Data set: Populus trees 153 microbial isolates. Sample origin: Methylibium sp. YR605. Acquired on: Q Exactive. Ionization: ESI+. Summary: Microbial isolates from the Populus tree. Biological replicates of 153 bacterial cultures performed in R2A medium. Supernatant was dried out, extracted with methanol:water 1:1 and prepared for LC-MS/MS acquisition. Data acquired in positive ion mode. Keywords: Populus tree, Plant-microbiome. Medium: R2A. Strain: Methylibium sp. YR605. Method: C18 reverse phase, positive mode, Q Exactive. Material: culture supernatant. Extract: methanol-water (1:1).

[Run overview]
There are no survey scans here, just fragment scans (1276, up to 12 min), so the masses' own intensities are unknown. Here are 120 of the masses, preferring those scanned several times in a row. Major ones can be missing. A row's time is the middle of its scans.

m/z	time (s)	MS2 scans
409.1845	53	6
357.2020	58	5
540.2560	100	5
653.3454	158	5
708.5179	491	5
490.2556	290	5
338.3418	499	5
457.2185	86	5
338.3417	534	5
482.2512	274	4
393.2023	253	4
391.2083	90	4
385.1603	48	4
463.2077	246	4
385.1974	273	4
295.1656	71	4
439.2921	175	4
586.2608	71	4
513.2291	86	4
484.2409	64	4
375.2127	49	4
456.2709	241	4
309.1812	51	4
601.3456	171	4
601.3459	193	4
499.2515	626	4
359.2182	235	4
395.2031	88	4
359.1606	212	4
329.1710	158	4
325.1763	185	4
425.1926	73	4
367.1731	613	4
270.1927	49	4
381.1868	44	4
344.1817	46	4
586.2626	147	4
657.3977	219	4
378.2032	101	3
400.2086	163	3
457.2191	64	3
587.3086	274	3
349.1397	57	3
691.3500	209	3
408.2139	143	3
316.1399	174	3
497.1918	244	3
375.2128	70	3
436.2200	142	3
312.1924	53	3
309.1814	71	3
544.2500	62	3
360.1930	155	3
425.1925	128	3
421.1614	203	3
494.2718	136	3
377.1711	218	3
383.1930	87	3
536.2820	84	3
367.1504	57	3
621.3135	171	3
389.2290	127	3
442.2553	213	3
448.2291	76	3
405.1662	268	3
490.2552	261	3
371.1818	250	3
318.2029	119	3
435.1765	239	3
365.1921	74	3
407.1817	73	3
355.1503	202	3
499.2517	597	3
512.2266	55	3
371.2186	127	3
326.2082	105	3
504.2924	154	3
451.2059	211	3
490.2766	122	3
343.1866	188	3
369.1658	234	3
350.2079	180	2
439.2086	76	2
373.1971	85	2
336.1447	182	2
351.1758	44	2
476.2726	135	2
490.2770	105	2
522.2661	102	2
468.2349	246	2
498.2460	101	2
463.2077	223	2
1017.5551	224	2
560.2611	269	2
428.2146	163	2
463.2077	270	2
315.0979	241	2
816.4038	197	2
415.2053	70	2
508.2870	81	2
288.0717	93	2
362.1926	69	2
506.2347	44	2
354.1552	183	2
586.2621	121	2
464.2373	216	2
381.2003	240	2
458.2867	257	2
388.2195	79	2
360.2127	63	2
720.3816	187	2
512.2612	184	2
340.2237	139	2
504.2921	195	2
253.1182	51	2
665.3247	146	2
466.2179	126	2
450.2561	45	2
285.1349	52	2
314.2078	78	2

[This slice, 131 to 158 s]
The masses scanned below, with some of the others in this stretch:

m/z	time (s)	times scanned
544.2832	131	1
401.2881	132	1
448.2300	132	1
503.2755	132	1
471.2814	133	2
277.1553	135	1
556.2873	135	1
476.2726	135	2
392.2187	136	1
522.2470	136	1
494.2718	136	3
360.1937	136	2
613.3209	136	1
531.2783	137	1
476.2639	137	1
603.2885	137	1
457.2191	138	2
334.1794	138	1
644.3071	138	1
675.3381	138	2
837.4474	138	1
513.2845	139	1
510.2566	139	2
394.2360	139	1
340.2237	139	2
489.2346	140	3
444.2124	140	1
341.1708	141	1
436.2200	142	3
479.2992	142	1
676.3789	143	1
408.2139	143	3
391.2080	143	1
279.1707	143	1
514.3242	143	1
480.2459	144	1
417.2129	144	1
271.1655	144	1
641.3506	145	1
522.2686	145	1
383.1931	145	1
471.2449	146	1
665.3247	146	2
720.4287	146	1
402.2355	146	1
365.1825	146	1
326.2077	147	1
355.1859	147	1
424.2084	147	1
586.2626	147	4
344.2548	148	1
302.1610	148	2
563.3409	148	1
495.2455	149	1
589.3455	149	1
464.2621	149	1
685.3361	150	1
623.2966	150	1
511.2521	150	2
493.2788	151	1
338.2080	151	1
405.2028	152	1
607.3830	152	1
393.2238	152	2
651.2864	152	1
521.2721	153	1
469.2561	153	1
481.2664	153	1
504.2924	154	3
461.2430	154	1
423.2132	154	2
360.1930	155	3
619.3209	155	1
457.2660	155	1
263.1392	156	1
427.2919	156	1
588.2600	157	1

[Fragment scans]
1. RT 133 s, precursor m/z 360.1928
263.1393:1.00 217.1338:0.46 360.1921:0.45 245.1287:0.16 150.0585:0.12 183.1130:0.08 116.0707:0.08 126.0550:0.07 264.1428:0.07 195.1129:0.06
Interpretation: The ion is C19H26N3O4+. Class: Polypeptides. May be an in-source fragment.
Assigned peaks: 360.1921 C19H26N3O4+ (precursor) | 263.1393 C14H19N2O3+ (C5H7NO lost) | 245.1287 C14H17N2O2+ | 217.1338 C13H17N2O+ | 195.1129 C10H15N2O2+ | 183.1130 C9H15N2O2+ | 126.0550 C6H8NO2+ | 116.0707 C5H10NO2+

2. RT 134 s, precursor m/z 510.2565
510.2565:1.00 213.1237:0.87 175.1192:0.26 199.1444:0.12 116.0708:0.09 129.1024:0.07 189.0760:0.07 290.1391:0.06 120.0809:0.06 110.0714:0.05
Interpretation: Candidate ion formulas, none certain: C23H36N5O8+ 0.51. If right, neutral C23H35N5O8, [M+H]+. Assuming C23H36N5O8+: assigned product ions: 290.1391 C16H20NO4+, 213.1237 C10H17N2O3+, 199.1444 C10H19N2O2+, 189.0760 C8H13O5+, 175.1192 C6H15N4O2+, 116.0708 C5H10NO2+, 110.0714 C5H8N3+. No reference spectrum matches.

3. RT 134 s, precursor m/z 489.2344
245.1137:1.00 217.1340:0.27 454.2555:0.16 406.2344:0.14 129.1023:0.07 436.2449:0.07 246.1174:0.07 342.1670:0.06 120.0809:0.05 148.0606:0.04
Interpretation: Ion formula probably C24H33N4O7+.
Assigned peaks: 406.2344 C21H32N3O5+ (C3HNO2 lost) | 342.1670 C15H24N3O6+ | 245.1137 C10H17N2O5+ | 217.1340 C13H17N2O+ | 148.0606 C5H10NO4+

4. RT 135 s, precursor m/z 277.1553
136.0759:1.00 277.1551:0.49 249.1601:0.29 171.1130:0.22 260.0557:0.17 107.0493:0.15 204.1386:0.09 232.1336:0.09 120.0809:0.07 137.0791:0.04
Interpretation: The ion is C15H21N2O3+. Class: Carboxylic acids and derivatives.
Assigned peaks: 277.1551 C15H21N2O3+ (precursor) | 249.1601 C14H21N2O2+ (CO lost) | 232.1336 C14H18NO2+ (CH3NO lost) | 204.1386 C13H18NO+ (C2H3NO2 lost) | 171.1130 C8H15N2O2+ | 136.0759 C8H10NO+ | 107.0493 C7H7O+

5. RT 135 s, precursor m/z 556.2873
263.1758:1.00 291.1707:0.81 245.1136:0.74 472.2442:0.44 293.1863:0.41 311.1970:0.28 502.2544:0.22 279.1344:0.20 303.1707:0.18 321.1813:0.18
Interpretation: Precursor loses 3 H2O to 502.2544. No formula scored well. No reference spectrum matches.

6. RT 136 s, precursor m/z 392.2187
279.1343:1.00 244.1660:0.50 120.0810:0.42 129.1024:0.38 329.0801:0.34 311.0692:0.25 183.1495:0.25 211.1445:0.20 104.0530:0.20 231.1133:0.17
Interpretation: C20H30N3O5+; most likely C20H29N3O5 as [M+H]+. No structure assigned. A better scan would help confirm this.
Assigned peaks: 279.1343 C14H19N2O4+ | 244.1660 C11H22N3O3+ | 231.1133 C13H15N2O2+ | 211.1445 C11H19N2O2+ | 183.1495 C10H19N2O+

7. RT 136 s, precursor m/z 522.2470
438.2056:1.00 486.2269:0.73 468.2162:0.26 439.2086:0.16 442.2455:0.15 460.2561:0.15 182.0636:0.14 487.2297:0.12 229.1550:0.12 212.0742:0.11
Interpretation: Precursor loses 2 H2O to 486.2269, 3 H2O to 468.2162. No formula scored well. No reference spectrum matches.

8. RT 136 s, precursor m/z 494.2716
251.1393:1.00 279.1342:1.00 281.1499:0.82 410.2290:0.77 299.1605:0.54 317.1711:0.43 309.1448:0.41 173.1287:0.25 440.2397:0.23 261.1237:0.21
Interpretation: Precursor loses 3 H2O to 440.2397. Fragments with one fitting formula: 173.1287 C8H17N2O2+. No formula scored well. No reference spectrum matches.

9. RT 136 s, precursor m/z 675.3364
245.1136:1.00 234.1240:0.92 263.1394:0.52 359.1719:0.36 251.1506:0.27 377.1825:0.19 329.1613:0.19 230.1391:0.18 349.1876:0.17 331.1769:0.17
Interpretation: Ion formula probably C32H47N6O10+.
Assigned peaks: 359.1719 C18H23N4O4+ | 349.1876 C17H25N4O4+ | 331.1769 C17H23N4O3+ | 329.1613 C17H21N4O3+ | 263.1394 C14H19N2O3+ | 251.1506 C12H19N4O2+ | 245.1136 C10H17N2O5+ | 234.1240 C12H16N3O2+ | 230.1391 C11H20NO4+

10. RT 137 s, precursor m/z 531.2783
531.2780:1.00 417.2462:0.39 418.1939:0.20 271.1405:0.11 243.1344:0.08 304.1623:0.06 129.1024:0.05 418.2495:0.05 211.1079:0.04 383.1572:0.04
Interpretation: No formula scored well. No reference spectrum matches.

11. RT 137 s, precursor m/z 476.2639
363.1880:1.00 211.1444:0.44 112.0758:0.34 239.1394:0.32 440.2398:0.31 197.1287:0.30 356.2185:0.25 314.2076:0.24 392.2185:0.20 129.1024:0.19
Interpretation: Fragments with one fitting formula: 112.0758 C6H10NO+. No formula scored well. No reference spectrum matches.

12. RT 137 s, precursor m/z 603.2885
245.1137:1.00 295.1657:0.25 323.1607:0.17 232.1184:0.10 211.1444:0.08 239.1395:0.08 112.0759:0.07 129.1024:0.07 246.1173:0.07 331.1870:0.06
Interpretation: Ion formula probably C26H43N4O12+.
Assigned peaks: 331.1870 C15H27N2O6+ | 323.1607 C16H23N2O5+ | 295.1657 C15H23N2O4+ | 245.1137 C10H17N2O5+ | 239.1395 C12H19N2O3+ | 232.1184 C10H18NO5+ | 211.1444 C11H19N2O2+ | 112.0759 C6H10NO+

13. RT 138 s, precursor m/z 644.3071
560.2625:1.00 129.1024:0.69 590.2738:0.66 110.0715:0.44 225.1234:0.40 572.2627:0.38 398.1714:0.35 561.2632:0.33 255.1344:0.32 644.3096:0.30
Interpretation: Fragments with one fitting formula: 110.0715 C5H8N3+. No formula scored well. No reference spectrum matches.

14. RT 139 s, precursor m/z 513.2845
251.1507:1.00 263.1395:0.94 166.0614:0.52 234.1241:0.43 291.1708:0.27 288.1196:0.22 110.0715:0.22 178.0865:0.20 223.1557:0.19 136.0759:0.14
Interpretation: C26H37N6O5+; most likely C26H36N6O5 as [M+H]+. No structure assigned. Class: Polypeptides.
Assigned peaks: 291.1708 C16H23N2O3+ | 263.1395 C14H19N2O3+ | 251.1507 C12H19N4O2+ | 234.1241 C12H16N3O2+ | 223.1557 C11H19N4O+ | 178.0865 C10H12NO2+ | 166.0614 C7H8N3O2+ | 136.0759 C8H10NO+ | 110.0715 C5H8N3+
Candidates for C26H36N6O5 [M+H]+, with the chance of each: Angiotensin I/II (5-8), CCC(C)C(N)C(=O)NC(Cc1cnc[nH]1)C(=O)N1CCCC1C(=O)NC(Cc1ccccc1)C(=O)O 0.11 | CC(C)CC(N)C(=O)NC(Cc1cnc[nH]1)C(=O)N1CCCC1C(=O)NC(Cc1ccccc1)C(=O)O (in silico) 0.03 | none of these 0.86

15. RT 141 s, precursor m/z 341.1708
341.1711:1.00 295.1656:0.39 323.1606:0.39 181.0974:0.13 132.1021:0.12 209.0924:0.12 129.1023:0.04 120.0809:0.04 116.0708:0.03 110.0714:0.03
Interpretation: C16H25N2O6+; most likely C16H24N2O6 as [M+H]+. No structure assigned.
Assigned peaks: 341.1711 C16H25N2O6+ (precursor) | 323.1606 C16H23N2O5+ (H2O lost) | 295.1656 C15H23N2O4+ (CH2O2 lost) | 209.0924 C10H13N2O3+ | 181.0974 C9H13N2O2+ | 132.1021 C6H14NO2+ | 116.0708 C5H10NO2+

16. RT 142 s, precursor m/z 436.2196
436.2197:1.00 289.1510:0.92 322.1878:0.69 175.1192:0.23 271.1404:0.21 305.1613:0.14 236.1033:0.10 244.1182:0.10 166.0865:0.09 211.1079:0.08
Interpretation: C20H30N5O6+; most likely C20H29N5O6 as [M+H]+. No structure assigned.
Assigned peaks: 436.2197 C20H30N5O6+ (precursor) | 322.1878 C15H24N5O3+ | 305.1613 C15H21N4O3+ | 289.1510 C11H21N4O5+ | 271.1404 C11H19N4O4+ | 244.1182 C11H18NO5+ | 236.1033 C11H14N3O3+ | 211.1079 C10H15N2O3+ | 175.1192 C6H15N4O2+ | 166.0865 C9H12NO2+

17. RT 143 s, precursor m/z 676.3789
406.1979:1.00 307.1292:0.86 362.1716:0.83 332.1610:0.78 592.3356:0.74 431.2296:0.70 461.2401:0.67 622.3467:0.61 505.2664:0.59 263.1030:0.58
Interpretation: Precursor loses 3 H2O to 622.3467. No formula scored well. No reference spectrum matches.

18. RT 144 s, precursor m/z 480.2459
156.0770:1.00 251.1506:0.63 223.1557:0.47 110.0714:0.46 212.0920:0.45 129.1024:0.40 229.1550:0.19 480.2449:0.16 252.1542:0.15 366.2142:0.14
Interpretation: Ion formula probably C22H34N5O7+.
Assigned peaks: 480.2449 C22H34N5O7+ (precursor) | 366.2142 C17H28N5O4+ | 251.1506 C12H19N4O2+ | 229.1550 C11H21N2O3+ | 223.1557 C11H19N4O+ | 212.0920 C10H14NO4+ | 156.0770 C6H10N3O2+ | 110.0714 C5H8N3+

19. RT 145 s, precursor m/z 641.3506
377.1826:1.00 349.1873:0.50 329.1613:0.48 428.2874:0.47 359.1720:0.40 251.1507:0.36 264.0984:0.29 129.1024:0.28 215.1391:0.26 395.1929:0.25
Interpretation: No formula scored well. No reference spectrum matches.

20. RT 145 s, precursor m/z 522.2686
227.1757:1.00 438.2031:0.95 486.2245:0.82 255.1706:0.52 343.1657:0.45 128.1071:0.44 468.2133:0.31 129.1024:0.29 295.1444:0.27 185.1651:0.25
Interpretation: Fragments with one fitting formula: 128.1071 C7H14NO+. No formula scored well. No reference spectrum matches.

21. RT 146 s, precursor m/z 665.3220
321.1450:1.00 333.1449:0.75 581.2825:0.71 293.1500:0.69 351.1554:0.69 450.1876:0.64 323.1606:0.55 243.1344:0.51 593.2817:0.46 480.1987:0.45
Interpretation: No formula scored well. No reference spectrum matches.

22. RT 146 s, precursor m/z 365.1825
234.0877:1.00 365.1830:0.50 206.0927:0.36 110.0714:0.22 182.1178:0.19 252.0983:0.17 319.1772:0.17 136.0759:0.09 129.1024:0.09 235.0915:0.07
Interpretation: Ion formula probably C17H25N4O5+. May be an in-source fragment.
Assigned peaks: 365.1830 C17H25N4O5+ (precursor) | 319.1772 C16H23N4O3+ (CH2O2 lost) | 252.0983 C11H14N3O4+ | 234.0877 C11H12N3O3+ | 206.0927 C10H12N3O2+ | 182.1178 C10H16NO2+ | 136.0759 C8H10NO+ | 110.0714 C5H8N3+

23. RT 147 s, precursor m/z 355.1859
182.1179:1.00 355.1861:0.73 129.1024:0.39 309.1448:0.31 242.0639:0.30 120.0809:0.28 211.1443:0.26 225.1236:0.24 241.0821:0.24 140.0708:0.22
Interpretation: Precursor loses C2H6O to 309.1448. Candidate ion formulas, none certain: C17H27N2O6+ 0.67. If right, neutral C17H26N2O6, [M+H]+. Assuming C17H27N2O6+: peaks explained: 309.1448 C15H21N2O5+, 241.0821 C10H13N2O5+, 225.1236 C11H17N2O3+, 211.1443 C11H19N2O2+, 182.1179 C10H16NO2+, 140.0708 C7H10NO2+. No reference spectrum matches.

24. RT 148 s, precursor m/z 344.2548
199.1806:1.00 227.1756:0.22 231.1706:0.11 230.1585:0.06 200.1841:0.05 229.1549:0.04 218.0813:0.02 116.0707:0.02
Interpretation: C17H34N3O4+; most likely C17H33N3O4 as [M+H]+. No structure assigned.
Assigned peaks: 231.1706 C11H23N2O3+ | 227.1756 C12H23N2O2+ | 199.1806 C11H23N2O+
Candidates for C17H33N3O4 [M+H]+, with the chance of each: Leu-Leu-Val, CC(C)CC(N)C(=O)NC(CC(C)C)C(=O)NC(C(=O)O)C(C)C 0.05 | Ile-Ile-Val, CCC(C)C(N)C(=O)NC(C(=O)NC(C(=O)O)C(C)C)C(C)CC 0.05 | Ile-Leu-Val, CCC(C)C(N)C(=O)NC(CC(C)C)C(=O)NC(C(=O)O)C(C)C 0.04 | Leu-Ile-Val, CCC(C)C(NC(=O)C(N)CC(C)C)C(=O)NC(C(=O)O)C(C)C 0.03 | none of these 0.83

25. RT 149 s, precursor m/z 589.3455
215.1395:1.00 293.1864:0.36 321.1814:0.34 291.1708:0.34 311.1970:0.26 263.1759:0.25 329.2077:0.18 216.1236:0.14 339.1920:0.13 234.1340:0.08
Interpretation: Candidate ion formulas, none certain: C30H50N2NaO8+ 0.23. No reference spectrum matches.

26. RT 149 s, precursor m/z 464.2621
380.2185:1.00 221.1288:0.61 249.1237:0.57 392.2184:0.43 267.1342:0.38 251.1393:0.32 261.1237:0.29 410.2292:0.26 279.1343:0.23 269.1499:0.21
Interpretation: No formula scored well. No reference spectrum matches.

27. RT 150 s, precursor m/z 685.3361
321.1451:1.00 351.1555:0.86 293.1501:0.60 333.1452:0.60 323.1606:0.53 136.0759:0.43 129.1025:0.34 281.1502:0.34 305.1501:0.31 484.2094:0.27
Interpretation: Fragments with one fitting formula: 136.0759 C8H10NO+. No formula scored well. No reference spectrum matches.

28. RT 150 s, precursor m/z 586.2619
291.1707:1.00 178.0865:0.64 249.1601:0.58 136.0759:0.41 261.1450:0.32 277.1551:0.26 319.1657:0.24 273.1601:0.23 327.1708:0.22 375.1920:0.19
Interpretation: Ion formula probably C26H40N3O12+.
Assigned peaks: 375.1920 C20H27N2O5+ | 327.1708 C19H23N2O3+ | 319.1657 C17H23N2O4+ | 291.1707 C16H23N2O3+ | 277.1551 C15H21N2O3+ | 273.1601 C16H21N2O2+ | 261.1450 C11H21N2O5+ | 249.1601 C14H21N2O2+ | 178.0865 C10H12NO2+ | 136.0759 C8H10NO+

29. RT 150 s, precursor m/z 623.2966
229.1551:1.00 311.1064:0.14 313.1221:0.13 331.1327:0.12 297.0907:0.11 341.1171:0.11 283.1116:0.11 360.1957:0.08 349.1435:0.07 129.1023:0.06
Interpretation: Candidate ion formulas, none certain: C34H43N2O9+ 0.23. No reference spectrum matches.

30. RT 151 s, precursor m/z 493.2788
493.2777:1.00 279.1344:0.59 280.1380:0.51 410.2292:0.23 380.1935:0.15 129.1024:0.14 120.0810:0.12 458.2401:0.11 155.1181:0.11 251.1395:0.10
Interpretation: C23H37N6O6+; most likely C23H36N6O6 as [M+H]+. No structure assigned. A better scan would help confirm this.
Assigned peaks: 493.2777 C23H37N6O6+ (precursor) | 458.2401 C23H32N5O5+ (H2O + NH3 lost) | 410.2292 C20H32N3O6+ (C3H5N3 lost) | 380.1935 C17H26N5O5+ | 279.1344 C14H19N2O4+ | 251.1395 C13H19N2O3+ | 155.1181 C8H15N2O+

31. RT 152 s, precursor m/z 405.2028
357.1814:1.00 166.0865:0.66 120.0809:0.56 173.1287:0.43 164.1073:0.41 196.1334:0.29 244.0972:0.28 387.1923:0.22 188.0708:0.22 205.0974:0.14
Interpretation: C21H29N2O6+; most likely C21H28N2O6 as [M+H]+. No structure assigned.
Assigned peaks: 387.1923 C21H27N2O5+ (H2O lost) | 357.1814 C20H25N2O4+ (CH4O2 lost) | 244.0972 C14H14NO3+ | 205.0974 C11H13N2O2+ | 196.1334 C11H18NO2+ | 188.0708 C11H10NO2+ | 173.1287 C8H17N2O2+ | 166.0865 C9H12NO2+ | 164.1073 C10H14NO+

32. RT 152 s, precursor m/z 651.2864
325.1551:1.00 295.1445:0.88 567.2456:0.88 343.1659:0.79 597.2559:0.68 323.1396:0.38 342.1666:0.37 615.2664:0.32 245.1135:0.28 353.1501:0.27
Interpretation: C30H43N4O12+; most likely C30H42N4O12 as [M+H]+. No structure assigned.
Assigned peaks: 615.2664 C30H39N4O10+ (2 H2O lost) | 597.2559 C30H37N4O9+ (3 H2O lost) | 353.1501 C20H21N2O4+ | 343.1659 C19H23N2O4+ | 342.1666 C15H24N3O6+ | 325.1551 C19H21N2O3+ | 323.1396 C19H19N2O3+ | 295.1445 C18H19N2O2+ | 245.1135 C10H17N2O5+

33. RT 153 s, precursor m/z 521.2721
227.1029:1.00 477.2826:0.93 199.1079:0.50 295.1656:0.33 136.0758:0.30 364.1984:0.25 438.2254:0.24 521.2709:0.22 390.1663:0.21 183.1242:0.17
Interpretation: Ion formula probably C24H37N6O7+.
Assigned peaks: 521.2709 C24H37N6O7+ (precursor) | 477.2826 C23H37N6O5+ (CO2 lost) | 438.2254 C21H32N3O7+ (C3H5N3 lost) | 390.1663 C19H24N3O6+ | 364.1984 C17H26N5O4+ | 295.1656 C15H23N2O4+ | 227.1029 C10H15N2O4+ | 199.1079 C9H15N2O3+ | 183.1242 C8H15N4O+ | 136.0758 C8H10NO+

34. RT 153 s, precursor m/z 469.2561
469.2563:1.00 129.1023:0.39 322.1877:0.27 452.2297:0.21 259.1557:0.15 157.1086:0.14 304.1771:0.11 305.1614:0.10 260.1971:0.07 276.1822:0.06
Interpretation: [M+H]+ of C24H32N6O4; a weak lead is Arg-Phe-Phe, NC(N)=NCCCC(N)C(=O)NC(Cc1ccccc1)C(=O)NC(Cc1ccccc1)C(=O)O or something close to it. Class: Polypeptides.
Assigned peaks: 469.2563 C24H33N6O4+ (precursor) | 452.2297 C24H30N5O4+ (NH3 lost) | 322.1877 C15H24N5O3+ | 305.1614 C15H21N4O3+ | 304.1771 C15H22N5O2+ | 276.1822 C14H22N5O+ | 260.1971 C12H26N3O3+ | 259.1557 C14H19N4O+ | 157.1086 C6H13N4O+
Candidates for C24H32N6O4 [M+H]+, with the chance of each: Arg-Phe-Phe, NC(N)=NCCCC(N)C(=O)NC(Cc1ccccc1)C(=O)NC(Cc1ccccc1)C(=O)O 0.39 | Phe-Arg-Phe, NC(N)=NCCCC(NC(=O)C(N)Cc1ccccc1)C(=O)NC(Cc1ccccc1)C(=O)O 0.05 | none of these 0.56

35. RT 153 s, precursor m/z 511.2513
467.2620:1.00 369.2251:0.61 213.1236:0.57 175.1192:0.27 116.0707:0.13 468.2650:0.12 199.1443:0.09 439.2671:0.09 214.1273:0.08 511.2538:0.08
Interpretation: Precursor loses CO2 to 467.2620. Fragments with one fitting formula: 116.0707 C5H10NO2+. No formula scored well. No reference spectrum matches.

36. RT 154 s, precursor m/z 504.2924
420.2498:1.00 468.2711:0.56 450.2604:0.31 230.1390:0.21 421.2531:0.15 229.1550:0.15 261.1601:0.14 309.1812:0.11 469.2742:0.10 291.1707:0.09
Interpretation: Ion formula probably C23H42N3O9+.
Assigned peaks: 468.2711 C23H38N3O7+ (2 H2O lost) | 450.2604 C23H36N3O6+ (3 H2O lost) | 420.2498 C22H34N3O5+ | 309.1812 C16H25N2O4+ | 261.1601 C15H21N2O2+ | 230.1390 C11H20NO4+ | 229.1550 C11H21N2O3+

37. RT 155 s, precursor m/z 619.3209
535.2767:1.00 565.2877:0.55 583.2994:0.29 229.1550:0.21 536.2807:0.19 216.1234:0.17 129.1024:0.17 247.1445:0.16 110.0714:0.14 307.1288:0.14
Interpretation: Precursor loses 2 H2O to 583.2994. Fragments with one fitting formula: 110.0714 C5H8N3+. No formula scored well. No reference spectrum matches.

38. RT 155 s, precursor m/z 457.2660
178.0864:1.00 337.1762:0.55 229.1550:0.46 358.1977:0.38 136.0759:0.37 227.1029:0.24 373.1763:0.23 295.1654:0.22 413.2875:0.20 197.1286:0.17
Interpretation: C21H37N4O7+; most likely C21H36N4O7 as [M+H]+. No structure assigned.
Assigned peaks: 358.1977 C16H28N3O6+ (C5H9NO lost) | 337.1762 C17H25N2O5+ | 295.1654 C15H23N2O4+ | 229.1550 C11H21N2O3+ | 227.1029 C10H15N2O4+ | 197.1286 C10H17N2O2+ | 178.0864 C10H12NO2+ | 136.0759 C8H10NO+

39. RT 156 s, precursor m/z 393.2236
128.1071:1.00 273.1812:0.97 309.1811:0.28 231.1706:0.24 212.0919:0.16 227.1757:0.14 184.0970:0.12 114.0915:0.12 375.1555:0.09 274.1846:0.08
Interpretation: Ion formula probably C17H33N2O8+.
Assigned peaks: 309.1811 C16H25N2O4+ | 273.1812 C13H25N2O4+ | 231.1706 C11H23N2O3+ | 227.1757 C12H23N2O2+ | 212.0919 C10H14NO4+ | 184.0970 C9H14NO3+ | 128.1071 C7H14NO+ | 114.0915 C6H12NO+

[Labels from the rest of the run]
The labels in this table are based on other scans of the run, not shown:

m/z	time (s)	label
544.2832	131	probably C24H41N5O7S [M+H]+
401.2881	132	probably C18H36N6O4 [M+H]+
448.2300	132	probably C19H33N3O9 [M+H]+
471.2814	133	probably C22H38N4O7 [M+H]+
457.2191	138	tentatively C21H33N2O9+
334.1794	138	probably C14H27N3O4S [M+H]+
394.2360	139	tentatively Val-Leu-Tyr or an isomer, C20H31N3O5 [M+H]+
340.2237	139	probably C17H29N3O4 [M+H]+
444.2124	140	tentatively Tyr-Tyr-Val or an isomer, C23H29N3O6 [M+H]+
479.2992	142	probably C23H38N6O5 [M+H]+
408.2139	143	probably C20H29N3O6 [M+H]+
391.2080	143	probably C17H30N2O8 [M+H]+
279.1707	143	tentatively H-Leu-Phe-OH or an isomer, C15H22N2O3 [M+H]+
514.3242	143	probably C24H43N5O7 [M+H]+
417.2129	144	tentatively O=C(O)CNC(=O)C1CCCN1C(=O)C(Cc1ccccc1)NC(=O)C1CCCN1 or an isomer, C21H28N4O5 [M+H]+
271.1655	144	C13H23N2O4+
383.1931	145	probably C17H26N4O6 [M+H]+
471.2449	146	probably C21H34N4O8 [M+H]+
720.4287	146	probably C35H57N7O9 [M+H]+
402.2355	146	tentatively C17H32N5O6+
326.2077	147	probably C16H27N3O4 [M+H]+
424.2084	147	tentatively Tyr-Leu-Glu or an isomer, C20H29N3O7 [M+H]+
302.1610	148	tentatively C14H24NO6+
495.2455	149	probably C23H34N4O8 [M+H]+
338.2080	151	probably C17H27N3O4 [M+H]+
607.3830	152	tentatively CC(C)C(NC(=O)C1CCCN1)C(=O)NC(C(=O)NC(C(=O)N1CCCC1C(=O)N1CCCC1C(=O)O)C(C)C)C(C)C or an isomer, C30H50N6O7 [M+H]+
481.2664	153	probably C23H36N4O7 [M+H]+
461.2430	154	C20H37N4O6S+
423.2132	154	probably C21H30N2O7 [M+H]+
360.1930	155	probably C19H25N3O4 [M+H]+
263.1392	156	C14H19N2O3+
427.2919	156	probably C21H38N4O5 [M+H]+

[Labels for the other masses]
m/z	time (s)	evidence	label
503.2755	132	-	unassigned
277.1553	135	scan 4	C15H21N2O3+
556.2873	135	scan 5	unassigned
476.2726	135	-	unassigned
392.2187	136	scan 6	probably C20H29N3O5 [M+H]+
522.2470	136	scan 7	unassigned
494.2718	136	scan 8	unassigned
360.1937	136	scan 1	C19H26N3O4+
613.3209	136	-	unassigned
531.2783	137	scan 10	unassigned
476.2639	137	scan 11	unassigned
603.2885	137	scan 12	tentatively C26H43N4O12+
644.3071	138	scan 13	unassigned
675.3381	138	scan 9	tentatively C32H47N6O10+
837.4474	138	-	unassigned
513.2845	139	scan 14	probably C26H36N6O5 [M+H]+
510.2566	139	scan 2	unassigned
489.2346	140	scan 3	tentatively C24H33N4O7+
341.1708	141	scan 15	probably C16H24N2O6 [M+H]+
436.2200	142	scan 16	probably C20H29N5O6 [M+H]+
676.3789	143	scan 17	unassigned
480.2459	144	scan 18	tentatively C22H34N5O7+
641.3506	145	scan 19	unassigned
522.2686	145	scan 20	unassigned
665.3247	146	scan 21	unassigned
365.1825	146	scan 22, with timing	probably [M+H-H2O]+ of the molecule that gives 383.1931 (C17H26N4O6)
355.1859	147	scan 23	unassigned
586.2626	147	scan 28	tentatively C26H40N3O12+
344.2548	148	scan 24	probably C17H33N3O4 [M+H]+
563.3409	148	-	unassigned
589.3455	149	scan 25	unassigned
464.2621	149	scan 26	unassigned
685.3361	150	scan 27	unassigned
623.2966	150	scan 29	unassigned
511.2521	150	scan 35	unassigned
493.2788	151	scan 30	probably C23H36N6O6 [M+H]+
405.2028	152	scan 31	probably C21H28N2O6 [M+H]+
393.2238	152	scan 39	tentatively C17H33N2O8+
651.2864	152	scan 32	probably C30H42N4O12 [M+H]+
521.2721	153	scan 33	tentatively C24H37N6O7+
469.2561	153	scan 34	tentatively Arg-Phe-Phe or an isomer, C24H32N6O4 [M+H]+
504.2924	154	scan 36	tentatively C23H42N3O9+
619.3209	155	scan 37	unassigned
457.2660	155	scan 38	probably C21H36N4O7 [M+H]+
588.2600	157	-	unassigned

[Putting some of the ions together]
- At 145 s, 2 masses probably come from one molecule, C17H26N4O6: 383.1931 [M+H]+ and 365.1825 [M+H-H2O]+.